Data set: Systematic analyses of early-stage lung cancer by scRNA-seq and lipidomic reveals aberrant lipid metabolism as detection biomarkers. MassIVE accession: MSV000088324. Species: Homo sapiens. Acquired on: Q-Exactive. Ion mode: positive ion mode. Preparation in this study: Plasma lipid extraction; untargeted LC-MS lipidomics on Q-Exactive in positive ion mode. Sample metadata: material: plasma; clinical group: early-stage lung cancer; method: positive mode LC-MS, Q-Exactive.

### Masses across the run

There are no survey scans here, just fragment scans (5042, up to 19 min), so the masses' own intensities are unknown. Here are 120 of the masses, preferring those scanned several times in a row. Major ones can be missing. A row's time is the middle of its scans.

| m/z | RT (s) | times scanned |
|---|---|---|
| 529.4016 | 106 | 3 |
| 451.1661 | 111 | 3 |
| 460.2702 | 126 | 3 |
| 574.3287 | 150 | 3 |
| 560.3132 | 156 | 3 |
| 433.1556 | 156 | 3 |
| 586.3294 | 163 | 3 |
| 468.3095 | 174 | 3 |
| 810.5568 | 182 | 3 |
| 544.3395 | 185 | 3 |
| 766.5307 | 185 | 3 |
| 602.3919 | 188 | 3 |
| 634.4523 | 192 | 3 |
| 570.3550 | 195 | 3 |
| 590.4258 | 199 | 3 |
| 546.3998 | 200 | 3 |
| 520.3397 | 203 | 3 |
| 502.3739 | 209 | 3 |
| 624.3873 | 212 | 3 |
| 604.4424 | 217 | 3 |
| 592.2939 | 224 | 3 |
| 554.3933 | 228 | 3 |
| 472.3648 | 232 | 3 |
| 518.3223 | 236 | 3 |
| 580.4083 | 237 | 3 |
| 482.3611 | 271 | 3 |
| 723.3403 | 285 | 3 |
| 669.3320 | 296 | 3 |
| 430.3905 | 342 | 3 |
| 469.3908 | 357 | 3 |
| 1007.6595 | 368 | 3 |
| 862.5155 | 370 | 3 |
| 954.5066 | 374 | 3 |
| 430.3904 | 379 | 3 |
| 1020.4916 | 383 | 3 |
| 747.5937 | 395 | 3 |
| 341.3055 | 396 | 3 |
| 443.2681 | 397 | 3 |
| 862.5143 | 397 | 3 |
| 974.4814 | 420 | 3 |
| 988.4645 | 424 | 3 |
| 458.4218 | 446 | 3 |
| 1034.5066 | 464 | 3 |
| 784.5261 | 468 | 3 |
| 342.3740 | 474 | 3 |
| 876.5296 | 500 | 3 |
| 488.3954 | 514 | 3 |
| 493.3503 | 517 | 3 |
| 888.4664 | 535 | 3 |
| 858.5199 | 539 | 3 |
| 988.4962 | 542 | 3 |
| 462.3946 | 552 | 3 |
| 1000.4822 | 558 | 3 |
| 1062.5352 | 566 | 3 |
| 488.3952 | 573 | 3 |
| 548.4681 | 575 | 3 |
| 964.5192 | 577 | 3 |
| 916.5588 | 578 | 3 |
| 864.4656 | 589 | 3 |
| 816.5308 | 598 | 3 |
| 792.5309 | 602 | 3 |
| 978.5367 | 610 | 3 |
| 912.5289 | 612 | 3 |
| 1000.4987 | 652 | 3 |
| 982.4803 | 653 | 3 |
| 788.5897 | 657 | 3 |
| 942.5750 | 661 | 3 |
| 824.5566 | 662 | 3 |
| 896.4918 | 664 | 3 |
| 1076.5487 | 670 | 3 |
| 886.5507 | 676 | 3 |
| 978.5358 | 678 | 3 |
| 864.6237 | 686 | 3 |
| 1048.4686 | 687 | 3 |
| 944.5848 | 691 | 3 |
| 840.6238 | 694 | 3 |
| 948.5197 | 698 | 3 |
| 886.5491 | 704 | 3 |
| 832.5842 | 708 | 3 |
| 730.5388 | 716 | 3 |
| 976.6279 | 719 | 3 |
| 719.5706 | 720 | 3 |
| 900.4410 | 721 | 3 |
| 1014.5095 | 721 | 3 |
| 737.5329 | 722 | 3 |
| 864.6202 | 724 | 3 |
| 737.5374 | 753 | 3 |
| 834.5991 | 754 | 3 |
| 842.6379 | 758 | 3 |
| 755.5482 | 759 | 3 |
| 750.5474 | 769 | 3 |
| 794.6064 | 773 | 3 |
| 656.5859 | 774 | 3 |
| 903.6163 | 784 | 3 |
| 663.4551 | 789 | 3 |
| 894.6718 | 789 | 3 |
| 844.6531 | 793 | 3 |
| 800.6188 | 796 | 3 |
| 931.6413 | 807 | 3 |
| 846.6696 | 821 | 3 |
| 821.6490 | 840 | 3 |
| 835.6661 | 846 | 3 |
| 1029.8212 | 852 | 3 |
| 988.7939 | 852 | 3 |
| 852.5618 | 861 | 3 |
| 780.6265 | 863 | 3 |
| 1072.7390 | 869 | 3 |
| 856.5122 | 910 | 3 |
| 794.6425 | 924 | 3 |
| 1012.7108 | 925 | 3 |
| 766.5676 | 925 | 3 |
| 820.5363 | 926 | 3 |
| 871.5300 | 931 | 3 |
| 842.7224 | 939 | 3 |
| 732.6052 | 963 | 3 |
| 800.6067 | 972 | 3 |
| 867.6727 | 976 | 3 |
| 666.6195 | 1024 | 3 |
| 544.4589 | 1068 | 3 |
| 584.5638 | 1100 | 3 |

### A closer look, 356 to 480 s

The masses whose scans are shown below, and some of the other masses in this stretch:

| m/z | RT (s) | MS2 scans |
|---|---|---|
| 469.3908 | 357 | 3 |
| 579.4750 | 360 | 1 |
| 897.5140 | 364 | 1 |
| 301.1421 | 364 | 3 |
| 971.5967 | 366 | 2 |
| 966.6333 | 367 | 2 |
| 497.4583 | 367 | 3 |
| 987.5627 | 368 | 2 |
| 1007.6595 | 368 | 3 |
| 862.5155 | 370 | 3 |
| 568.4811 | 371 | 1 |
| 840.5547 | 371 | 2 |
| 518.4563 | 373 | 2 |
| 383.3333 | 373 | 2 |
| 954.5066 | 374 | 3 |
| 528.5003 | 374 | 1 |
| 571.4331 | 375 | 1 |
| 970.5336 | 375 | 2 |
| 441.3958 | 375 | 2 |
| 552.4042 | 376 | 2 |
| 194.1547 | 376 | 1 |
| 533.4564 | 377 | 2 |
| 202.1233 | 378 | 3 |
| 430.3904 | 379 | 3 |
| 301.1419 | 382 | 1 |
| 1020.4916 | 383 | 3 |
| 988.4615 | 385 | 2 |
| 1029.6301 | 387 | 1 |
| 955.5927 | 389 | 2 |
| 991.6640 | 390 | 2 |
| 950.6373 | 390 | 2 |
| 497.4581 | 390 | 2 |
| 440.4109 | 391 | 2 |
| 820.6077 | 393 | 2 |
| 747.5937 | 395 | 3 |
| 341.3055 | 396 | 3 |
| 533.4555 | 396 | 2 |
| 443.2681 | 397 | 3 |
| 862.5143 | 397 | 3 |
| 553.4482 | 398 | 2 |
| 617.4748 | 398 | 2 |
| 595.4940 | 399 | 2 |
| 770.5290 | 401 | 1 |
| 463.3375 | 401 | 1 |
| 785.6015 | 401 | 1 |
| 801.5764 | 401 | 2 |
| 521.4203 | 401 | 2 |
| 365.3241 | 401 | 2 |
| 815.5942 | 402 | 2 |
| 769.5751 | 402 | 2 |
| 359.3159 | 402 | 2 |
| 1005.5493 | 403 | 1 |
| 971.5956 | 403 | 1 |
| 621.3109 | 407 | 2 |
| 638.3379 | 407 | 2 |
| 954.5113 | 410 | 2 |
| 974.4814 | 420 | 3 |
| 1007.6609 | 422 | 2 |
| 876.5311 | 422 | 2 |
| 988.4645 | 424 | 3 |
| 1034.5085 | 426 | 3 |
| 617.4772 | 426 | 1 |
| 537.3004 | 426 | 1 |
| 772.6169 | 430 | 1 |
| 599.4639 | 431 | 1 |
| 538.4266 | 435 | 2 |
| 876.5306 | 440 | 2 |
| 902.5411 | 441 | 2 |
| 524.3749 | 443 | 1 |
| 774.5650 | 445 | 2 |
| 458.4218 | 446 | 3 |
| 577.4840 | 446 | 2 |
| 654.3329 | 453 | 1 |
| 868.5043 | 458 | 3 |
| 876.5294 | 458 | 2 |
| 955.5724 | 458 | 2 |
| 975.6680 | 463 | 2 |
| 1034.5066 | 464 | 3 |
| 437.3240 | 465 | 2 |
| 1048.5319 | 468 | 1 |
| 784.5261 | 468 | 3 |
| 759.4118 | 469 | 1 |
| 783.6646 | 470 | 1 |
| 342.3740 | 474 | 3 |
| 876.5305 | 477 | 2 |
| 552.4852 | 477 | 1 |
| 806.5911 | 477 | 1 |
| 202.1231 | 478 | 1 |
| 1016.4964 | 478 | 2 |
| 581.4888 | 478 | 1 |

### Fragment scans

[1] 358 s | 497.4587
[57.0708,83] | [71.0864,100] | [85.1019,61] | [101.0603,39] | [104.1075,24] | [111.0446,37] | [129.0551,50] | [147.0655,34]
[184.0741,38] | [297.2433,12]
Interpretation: Fragments with one fitting formula: 104.1075 C5H14NO+, 85.1019 C6H13+, 71.0864 C5H11+, 57.0708 C4H9+. Often a marker: 104.1075 (choline); isomers are possible.

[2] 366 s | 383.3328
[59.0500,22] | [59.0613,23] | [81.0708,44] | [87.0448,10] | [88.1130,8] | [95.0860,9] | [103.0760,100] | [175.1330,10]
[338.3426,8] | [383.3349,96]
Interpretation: Fragments with one fitting formula: 95.0860 C7H11+, 88.1130 C5H14N+, 87.0448 C4H7O2+, 81.0708 C6H9+, 59.0613 C2H7N2+, 59.0500 C3H7O+.

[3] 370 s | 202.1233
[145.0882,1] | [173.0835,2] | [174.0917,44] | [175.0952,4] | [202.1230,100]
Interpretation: [M+H]+ of C13H15NO; best candidate, uncertain: 6-ethoxy-2,4-dimethylquinoline, CCOc1ccc2nc(C)cc(C)c2c1. (p = 0.67).
Possible structures for C13H15NO [M+H]+ (probability):
  6-ethoxy-2,4-dimethylquinoline, CCOc1ccc2nc(C)cc(C)c2c1 (67%)
  not listed (33%)
Fragment ions:
  174.0917 C11H12NO+
  202.1230 C13H16NO+ precursor

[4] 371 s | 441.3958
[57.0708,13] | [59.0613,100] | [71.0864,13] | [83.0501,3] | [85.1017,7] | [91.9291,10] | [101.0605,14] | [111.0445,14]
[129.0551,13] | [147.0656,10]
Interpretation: C27H53O4+; most likely C27H52O4 as [M+H]+. No structure assigned. Some main peaks are unassigned, so the spectrum may be mixed.

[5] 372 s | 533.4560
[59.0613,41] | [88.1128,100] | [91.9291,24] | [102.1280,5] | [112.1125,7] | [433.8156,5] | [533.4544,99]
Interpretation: Composition C32H62NaO4+; not identified further. This ion alone may not settle the call. Some main peaks are unassigned, so the spectrum may be mixed.

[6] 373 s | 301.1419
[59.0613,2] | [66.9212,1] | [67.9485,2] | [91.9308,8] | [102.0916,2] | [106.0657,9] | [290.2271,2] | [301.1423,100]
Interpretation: Fragments with one fitting formula: 106.0657 C7H8N+, 59.0613 C2H7N2+.

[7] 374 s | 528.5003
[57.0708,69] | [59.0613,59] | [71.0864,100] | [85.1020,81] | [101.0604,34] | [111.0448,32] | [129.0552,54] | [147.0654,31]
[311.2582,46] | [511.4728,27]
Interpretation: C32H66NO4+; most likely C32H62O4 as [M+NH4]+. No structure assigned. (p = 0.89). Likely class: Fatty Acyls.
Possible structures for C32H62O4 [M+NH4]+ (probability):
  bis(11-methyldodecyl) hexanedioate, CC(C)CCCCCCCCCCOC(=O)CCCCC(=O)OCCCCCCCCCCC(C)C (16%)
  ditridecyl hexanedioate, CCCCCCCCCCCCCOC(=O)CCCCC(=O)OCCCCCCCCCCCCC (12%)
  not listed (72%)
Fragment ions:
  57.0708 C4H9+
  71.0864 C5H11+
  85.1020 C6H13+
  101.0604 C5H9O2+
  111.0448 C6H7O2+
  129.0552 C6H9O3+
  147.0654 C6H11O4+
  511.4728 C32H63O4+

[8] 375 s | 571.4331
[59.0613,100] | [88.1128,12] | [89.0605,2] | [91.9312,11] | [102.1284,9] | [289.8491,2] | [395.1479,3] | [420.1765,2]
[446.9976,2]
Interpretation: Fragments with one fitting formula: 102.1284 C6H16N+, 88.1128 C5H14N+, 59.0613 C2H7N2+. Candidate ion formulas, none certain: C31H59N2O7+ 0.17.

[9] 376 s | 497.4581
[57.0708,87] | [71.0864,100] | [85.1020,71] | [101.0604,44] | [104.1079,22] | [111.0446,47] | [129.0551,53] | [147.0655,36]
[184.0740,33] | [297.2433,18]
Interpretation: Fragments with one fitting formula: 104.1079 C5H14NO+, 85.1020 C6H13+, 71.0864 C5H11+, 57.0708 C4H9+. Often a marker: 104.1079 (choline); isomers are possible.

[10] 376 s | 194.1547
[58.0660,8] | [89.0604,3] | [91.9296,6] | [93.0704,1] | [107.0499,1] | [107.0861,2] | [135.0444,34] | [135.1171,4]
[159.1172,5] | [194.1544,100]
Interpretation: C12H20NO+; most likely C12H19NO as [M+H]+. No structure assigned.

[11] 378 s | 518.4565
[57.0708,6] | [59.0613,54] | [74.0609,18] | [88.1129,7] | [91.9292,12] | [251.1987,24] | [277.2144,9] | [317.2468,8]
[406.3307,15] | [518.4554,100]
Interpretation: Fragments with one fitting formula: 88.1129 C5H14N+, 74.0609 C3H8NO+, 59.0613 C2H7N2+, 57.0708 C4H9+.

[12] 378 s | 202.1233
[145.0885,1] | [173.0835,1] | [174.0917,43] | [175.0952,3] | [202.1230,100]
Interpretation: [M+H]+ of C13H15NO; best candidate, uncertain: 6-ethoxy-2,4-dimethylquinoline, CCOc1ccc2nc(C)cc(C)c2c1. (p = 0.67).
Possible structures for C13H15NO [M+H]+ (probability):
  6-ethoxy-2,4-dimethylquinoline, CCOc1ccc2nc(C)cc(C)c2c1 (67%)
  not listed (33%)
Fragment ions:
  174.0917 C11H12NO+
  202.1230 C13H16NO+ precursor

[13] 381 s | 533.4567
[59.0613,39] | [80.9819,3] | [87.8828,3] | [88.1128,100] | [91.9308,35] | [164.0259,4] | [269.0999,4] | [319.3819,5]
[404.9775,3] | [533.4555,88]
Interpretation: Best ion formula, uncertain: C32H62NaO4+. This ion alone may not settle the call. Some main peaks are unassigned, so the spectrum may be mixed.

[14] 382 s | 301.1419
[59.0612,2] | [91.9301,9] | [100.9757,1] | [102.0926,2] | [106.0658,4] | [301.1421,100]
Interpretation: Fragments with one fitting formula: 106.0658 C7H8N+, 102.0926 C5H12NO+, 59.0612 C2H7N2+.

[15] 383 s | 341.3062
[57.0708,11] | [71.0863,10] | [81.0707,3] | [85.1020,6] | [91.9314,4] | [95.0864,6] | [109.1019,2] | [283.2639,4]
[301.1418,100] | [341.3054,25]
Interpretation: Composition C21H41O3+; not identified further. Some main peaks are unassigned, so the spectrum may be mixed.

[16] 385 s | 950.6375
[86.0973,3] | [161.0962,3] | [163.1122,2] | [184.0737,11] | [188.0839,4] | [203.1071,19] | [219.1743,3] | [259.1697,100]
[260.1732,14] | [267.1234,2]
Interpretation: Best ion formula, uncertain: C56H88NO11+. (p = 0.51).
Fragment ions:
  203.1071 C13H15O2+
  259.1697 C17H23O2+

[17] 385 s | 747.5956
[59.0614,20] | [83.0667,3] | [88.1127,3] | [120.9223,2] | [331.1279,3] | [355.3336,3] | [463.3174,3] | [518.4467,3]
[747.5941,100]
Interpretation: Fragments with one fitting formula: 88.1127 C5H14N+, 59.0614 C2H7N2+.

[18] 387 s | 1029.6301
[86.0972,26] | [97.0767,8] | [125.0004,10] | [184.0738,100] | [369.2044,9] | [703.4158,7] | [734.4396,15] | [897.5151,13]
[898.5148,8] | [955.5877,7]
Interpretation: Fragments with one fitting formula: 97.0767 C5H9N2+, 86.0972 C5H12N+.

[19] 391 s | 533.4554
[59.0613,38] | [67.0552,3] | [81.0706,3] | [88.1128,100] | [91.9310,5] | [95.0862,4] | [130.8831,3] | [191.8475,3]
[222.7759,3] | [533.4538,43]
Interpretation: Composition C32H62NaO4+; not identified further. This ion alone may not settle the call. Some main peaks are unassigned, so the spectrum may be mixed.

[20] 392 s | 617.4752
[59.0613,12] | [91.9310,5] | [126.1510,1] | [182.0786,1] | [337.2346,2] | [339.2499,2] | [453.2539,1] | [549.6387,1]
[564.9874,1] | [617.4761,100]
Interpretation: Best ion formula, uncertain: C36H66NaO6+. This ion alone may not settle the call.

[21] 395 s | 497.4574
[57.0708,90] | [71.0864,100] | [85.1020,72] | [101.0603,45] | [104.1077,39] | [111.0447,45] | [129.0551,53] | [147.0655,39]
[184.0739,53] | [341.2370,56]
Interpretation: Fragments with one fitting formula: 104.1077 C5H14NO+, 85.1020 C6H13+, 71.0864 C5H11+, 57.0708 C4H9+. Often a marker: 104.1077 (choline); isomers are possible.

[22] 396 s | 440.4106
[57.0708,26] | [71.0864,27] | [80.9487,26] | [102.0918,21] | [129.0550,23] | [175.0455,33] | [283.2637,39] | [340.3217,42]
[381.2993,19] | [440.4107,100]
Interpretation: C27H54NO3+; most likely C27H53NO3 as [M+H]+. No structure assigned. A better scan would help confirm this. (p = 0.91).
Possible structures for C27H53NO3 [M+H]+ (probability):
  CCCCCCCCCCCCCCCC(=O)OCCN1C(C)(C)CC(O)CC1(C)C (in silico) (18%)
  not listed (82%)
Fragment ions:
  57.0708 C4H9+
  71.0864 C5H11+
  102.0918 C5H12NO+
  129.0550 C6H9O3+
  283.2637 C18H35O2+
  340.3217 C21H42NO2+
  440.4107 C27H54NO3+ precursor

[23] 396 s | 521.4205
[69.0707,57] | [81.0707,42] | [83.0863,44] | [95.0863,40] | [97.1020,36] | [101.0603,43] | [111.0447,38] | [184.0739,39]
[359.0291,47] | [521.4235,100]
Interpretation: Fragments with one fitting formula: 97.1020 C7H13+, 95.0863 C7H11+, 83.0863 C6H11+, 81.0707 C6H9+, 69.0707 C5H9+.

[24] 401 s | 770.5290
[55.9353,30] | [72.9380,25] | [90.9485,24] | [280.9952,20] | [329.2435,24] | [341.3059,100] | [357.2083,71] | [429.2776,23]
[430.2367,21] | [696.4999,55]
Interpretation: Unassigned.

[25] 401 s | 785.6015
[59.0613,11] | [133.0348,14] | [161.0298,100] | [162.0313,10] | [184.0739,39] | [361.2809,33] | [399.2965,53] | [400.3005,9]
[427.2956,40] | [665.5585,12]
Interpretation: Fragments with one fitting formula: 59.0613 C2H7N2+.

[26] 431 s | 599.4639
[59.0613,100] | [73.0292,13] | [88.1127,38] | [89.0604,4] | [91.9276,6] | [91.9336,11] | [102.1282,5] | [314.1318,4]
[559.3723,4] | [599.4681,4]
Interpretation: Fragments with one fitting formula: 102.1282 C6H16N+, 88.1127 C5H14N+, 73.0292 C3H5O2+, 59.0613 C2H7N2+. Candidate ion formulas, none certain: C33H63N2O7+ 0.19.

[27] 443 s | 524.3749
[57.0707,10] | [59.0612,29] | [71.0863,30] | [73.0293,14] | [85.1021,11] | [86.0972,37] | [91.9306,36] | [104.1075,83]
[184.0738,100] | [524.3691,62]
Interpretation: Candidate ion formulas, none certain: C33H50NO4+ 0.80. If right, neutral C33H49NO4, [M+H]+. If C33H50NO4+: fragments: 104.1075 C5H14NO+, 86.0972 C5H12N+, 85.1021 C6H13+, 73.0293 C3H5O2+, 71.0863 C5H11+, 57.0707 C4H9+. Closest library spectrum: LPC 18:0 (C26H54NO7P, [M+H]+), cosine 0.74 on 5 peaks; too weak to name it.

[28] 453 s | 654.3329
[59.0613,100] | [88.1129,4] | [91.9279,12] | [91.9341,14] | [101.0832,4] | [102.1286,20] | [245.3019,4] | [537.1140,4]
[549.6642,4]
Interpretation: Fragments with one fitting formula: 102.1286 C6H16N+, 59.0613 C2H7N2+.

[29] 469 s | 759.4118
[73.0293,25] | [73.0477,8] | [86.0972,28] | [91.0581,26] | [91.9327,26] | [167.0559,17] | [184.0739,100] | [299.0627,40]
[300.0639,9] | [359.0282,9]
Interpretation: Fragments with one fitting formula: 86.0972 C5H12N+, 73.0293 C3H5O2+.

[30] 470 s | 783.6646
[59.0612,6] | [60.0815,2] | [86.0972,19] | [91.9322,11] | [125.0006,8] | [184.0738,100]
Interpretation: Fragments with one fitting formula: 86.0972 C5H12N+, 59.0612 C2H7N2+.

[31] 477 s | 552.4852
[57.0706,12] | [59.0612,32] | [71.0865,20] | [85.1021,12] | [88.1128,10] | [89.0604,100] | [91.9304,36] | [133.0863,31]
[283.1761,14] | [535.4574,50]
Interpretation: Tentatively CCCCCCCCCCCCCCCCCCOCCOCCOCCOCCOCCOCCO or a related isomer (C30H62O7, [M+NH4]+). (p = 0.64).
Fragment ions:
  57.0706 C4H9+
  71.0865 C5H11+
  85.1021 C6H13+
  283.1761 C12H27O7+
  535.4574 C30H63O7+

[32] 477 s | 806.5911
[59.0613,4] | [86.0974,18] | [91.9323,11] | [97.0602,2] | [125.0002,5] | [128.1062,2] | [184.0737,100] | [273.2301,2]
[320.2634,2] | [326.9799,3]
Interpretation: A weak lead: PC 35:1;O2, C43H84NO10P, [M+H]+. (p = 0.56).
Fragment ions:
  86.0974 C5H12N+
  125.0002 C2H6O4P+

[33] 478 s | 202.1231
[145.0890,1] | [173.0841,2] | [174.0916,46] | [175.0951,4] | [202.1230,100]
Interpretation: [M+H]+ of C13H15NO; best candidate, uncertain: 6-ethoxy-2,4-dimethylquinoline, CCOc1ccc2nc(C)cc(C)c2c1. (p = 0.67).
Possible structures for C13H15NO [M+H]+ (probability):
  6-ethoxy-2,4-dimethylquinoline, CCOc1ccc2nc(C)cc(C)c2c1 (67%)
  not listed (33%)
Fragment ions:
  174.0916 C11H12NO+
  202.1230 C13H16NO+ precursor

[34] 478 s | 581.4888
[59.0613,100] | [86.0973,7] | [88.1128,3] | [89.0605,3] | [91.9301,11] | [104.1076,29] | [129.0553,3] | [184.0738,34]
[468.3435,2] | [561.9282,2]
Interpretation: Fragments with one fitting formula: 104.1076 C5H14NO+, 86.0973 C5H12N+, 59.0613 C2H7N2+. Often a marker: 104.1076 (choline); isomers are possible.

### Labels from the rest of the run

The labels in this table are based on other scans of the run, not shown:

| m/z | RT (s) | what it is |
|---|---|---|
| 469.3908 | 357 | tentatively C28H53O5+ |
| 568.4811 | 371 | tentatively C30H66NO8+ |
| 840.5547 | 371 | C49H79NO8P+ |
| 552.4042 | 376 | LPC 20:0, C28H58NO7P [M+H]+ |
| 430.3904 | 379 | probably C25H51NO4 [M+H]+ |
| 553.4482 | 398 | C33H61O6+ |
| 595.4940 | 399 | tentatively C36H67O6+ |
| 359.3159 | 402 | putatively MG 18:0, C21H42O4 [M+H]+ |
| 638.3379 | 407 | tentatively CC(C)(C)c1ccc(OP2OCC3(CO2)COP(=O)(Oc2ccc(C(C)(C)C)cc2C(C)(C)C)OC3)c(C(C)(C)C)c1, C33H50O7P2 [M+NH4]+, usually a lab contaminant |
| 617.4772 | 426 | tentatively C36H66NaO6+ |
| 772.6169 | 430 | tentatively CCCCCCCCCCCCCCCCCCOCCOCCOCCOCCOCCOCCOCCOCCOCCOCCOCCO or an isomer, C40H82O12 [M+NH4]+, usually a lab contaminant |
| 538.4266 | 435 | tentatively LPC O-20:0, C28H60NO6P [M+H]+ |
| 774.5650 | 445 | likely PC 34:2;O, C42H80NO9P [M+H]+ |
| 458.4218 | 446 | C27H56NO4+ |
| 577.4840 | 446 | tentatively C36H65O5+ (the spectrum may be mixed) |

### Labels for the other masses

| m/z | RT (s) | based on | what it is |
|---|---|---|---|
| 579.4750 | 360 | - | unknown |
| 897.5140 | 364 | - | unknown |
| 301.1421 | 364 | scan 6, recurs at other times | unknown (perhaps background, or a peak's tail) |
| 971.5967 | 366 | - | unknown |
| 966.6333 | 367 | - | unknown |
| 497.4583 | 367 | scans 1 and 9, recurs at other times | unknown (perhaps background, or a peak's tail) |
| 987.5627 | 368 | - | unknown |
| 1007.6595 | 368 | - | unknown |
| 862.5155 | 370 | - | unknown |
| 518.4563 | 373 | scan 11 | unknown |
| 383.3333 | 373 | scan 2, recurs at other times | unknown (perhaps background, or a peak's tail) |
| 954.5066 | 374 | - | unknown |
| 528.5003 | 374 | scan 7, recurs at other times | probably C32H62O4 [M+NH4]+ (perhaps background, or a peak's tail) |
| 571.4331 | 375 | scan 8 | unknown |
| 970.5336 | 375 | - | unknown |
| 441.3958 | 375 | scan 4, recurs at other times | probably C27H52O4 [M+H]+ (the spectrum may be mixed) (perhaps background, or a peak's tail) |
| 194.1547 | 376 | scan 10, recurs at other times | probably C12H19NO [M+H]+ (perhaps background, or a peak's tail) |
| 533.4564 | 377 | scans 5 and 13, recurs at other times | probably C32H62NaO4+ (the spectrum may be mixed) (perhaps background, or a peak's tail) |
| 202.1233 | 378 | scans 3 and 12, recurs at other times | tentatively 6-ethoxy-2,4-dimethylquinoline, C13H15NO [M+H]+ (perhaps background, or a peak's tail) |
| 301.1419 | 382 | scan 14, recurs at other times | unknown (perhaps background, or a peak's tail) |
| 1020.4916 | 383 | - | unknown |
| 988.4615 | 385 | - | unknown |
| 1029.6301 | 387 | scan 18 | unknown |
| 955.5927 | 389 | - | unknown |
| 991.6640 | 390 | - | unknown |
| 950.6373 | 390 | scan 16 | tentatively C56H88NO11+ |
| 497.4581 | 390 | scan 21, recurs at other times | unknown (perhaps background, or a peak's tail) |
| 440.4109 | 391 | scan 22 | probably C27H53NO3 [M+H]+ |
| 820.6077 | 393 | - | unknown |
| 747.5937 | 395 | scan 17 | unknown |
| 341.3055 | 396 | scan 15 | probably C21H41O3+ (the spectrum may be mixed) |
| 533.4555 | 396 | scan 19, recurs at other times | probably C32H62NaO4+ (the spectrum may be mixed) (perhaps background, or a peak's tail) |
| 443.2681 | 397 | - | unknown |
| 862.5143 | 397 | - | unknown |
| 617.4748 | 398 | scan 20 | tentatively C36H66NaO6+ |
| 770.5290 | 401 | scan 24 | unknown |
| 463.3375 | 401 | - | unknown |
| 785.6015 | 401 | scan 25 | unknown |
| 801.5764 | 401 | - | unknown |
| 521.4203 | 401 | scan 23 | unknown |
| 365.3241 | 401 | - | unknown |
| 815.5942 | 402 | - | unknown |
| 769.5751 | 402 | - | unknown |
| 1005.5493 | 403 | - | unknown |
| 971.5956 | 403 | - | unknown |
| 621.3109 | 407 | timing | probably [M+H]+ of the molecule that gives 638.3379 (C33H50O7P2), usually a lab contaminant |
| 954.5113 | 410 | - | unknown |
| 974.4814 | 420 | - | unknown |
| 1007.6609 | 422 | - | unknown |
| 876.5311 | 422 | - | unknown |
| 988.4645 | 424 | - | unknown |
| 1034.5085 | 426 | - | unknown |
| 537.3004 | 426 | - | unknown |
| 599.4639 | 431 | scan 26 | unknown |
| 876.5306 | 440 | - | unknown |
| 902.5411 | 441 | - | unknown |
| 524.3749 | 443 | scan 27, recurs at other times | unknown (perhaps background, or a peak's tail) |
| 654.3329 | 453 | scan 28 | unknown |
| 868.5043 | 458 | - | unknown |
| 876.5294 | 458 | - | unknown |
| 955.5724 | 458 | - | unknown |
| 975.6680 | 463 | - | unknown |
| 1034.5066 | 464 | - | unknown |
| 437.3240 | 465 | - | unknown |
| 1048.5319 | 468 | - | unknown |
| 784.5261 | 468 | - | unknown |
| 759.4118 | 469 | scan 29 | unknown |
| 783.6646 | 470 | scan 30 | unknown |
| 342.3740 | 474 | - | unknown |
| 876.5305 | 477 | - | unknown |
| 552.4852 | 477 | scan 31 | tentatively CCCCCCCCCCCCCCCCCCOCCOCCOCCOCCOCCOCCO or an isomer, C30H62O7 [M+NH4]+, usually a lab contaminant |
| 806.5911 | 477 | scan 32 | tentatively PC 35:1;O2, C43H84NO10P [M+H]+ |
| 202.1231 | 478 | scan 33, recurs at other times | tentatively 6-ethoxy-2,4-dimethylquinoline, C13H15NO [M+H]+ (perhaps background, or a peak's tail) |
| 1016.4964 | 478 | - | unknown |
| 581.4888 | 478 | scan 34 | unknown |

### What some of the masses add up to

- At 407 s, 2 masses probably come from one molecule, tentatively CC(C)(C)c1ccc(OP2OCC3(CO2)COP(=O)(Oc2ccc(C(C)(C)C)cc2C(C)(C)C)OC3)c(C(C)(C)C)c1 (C33H50O7P2), usually a lab contaminant: 638.3379 [M+NH4]+ and 621.3109 [M+H]+.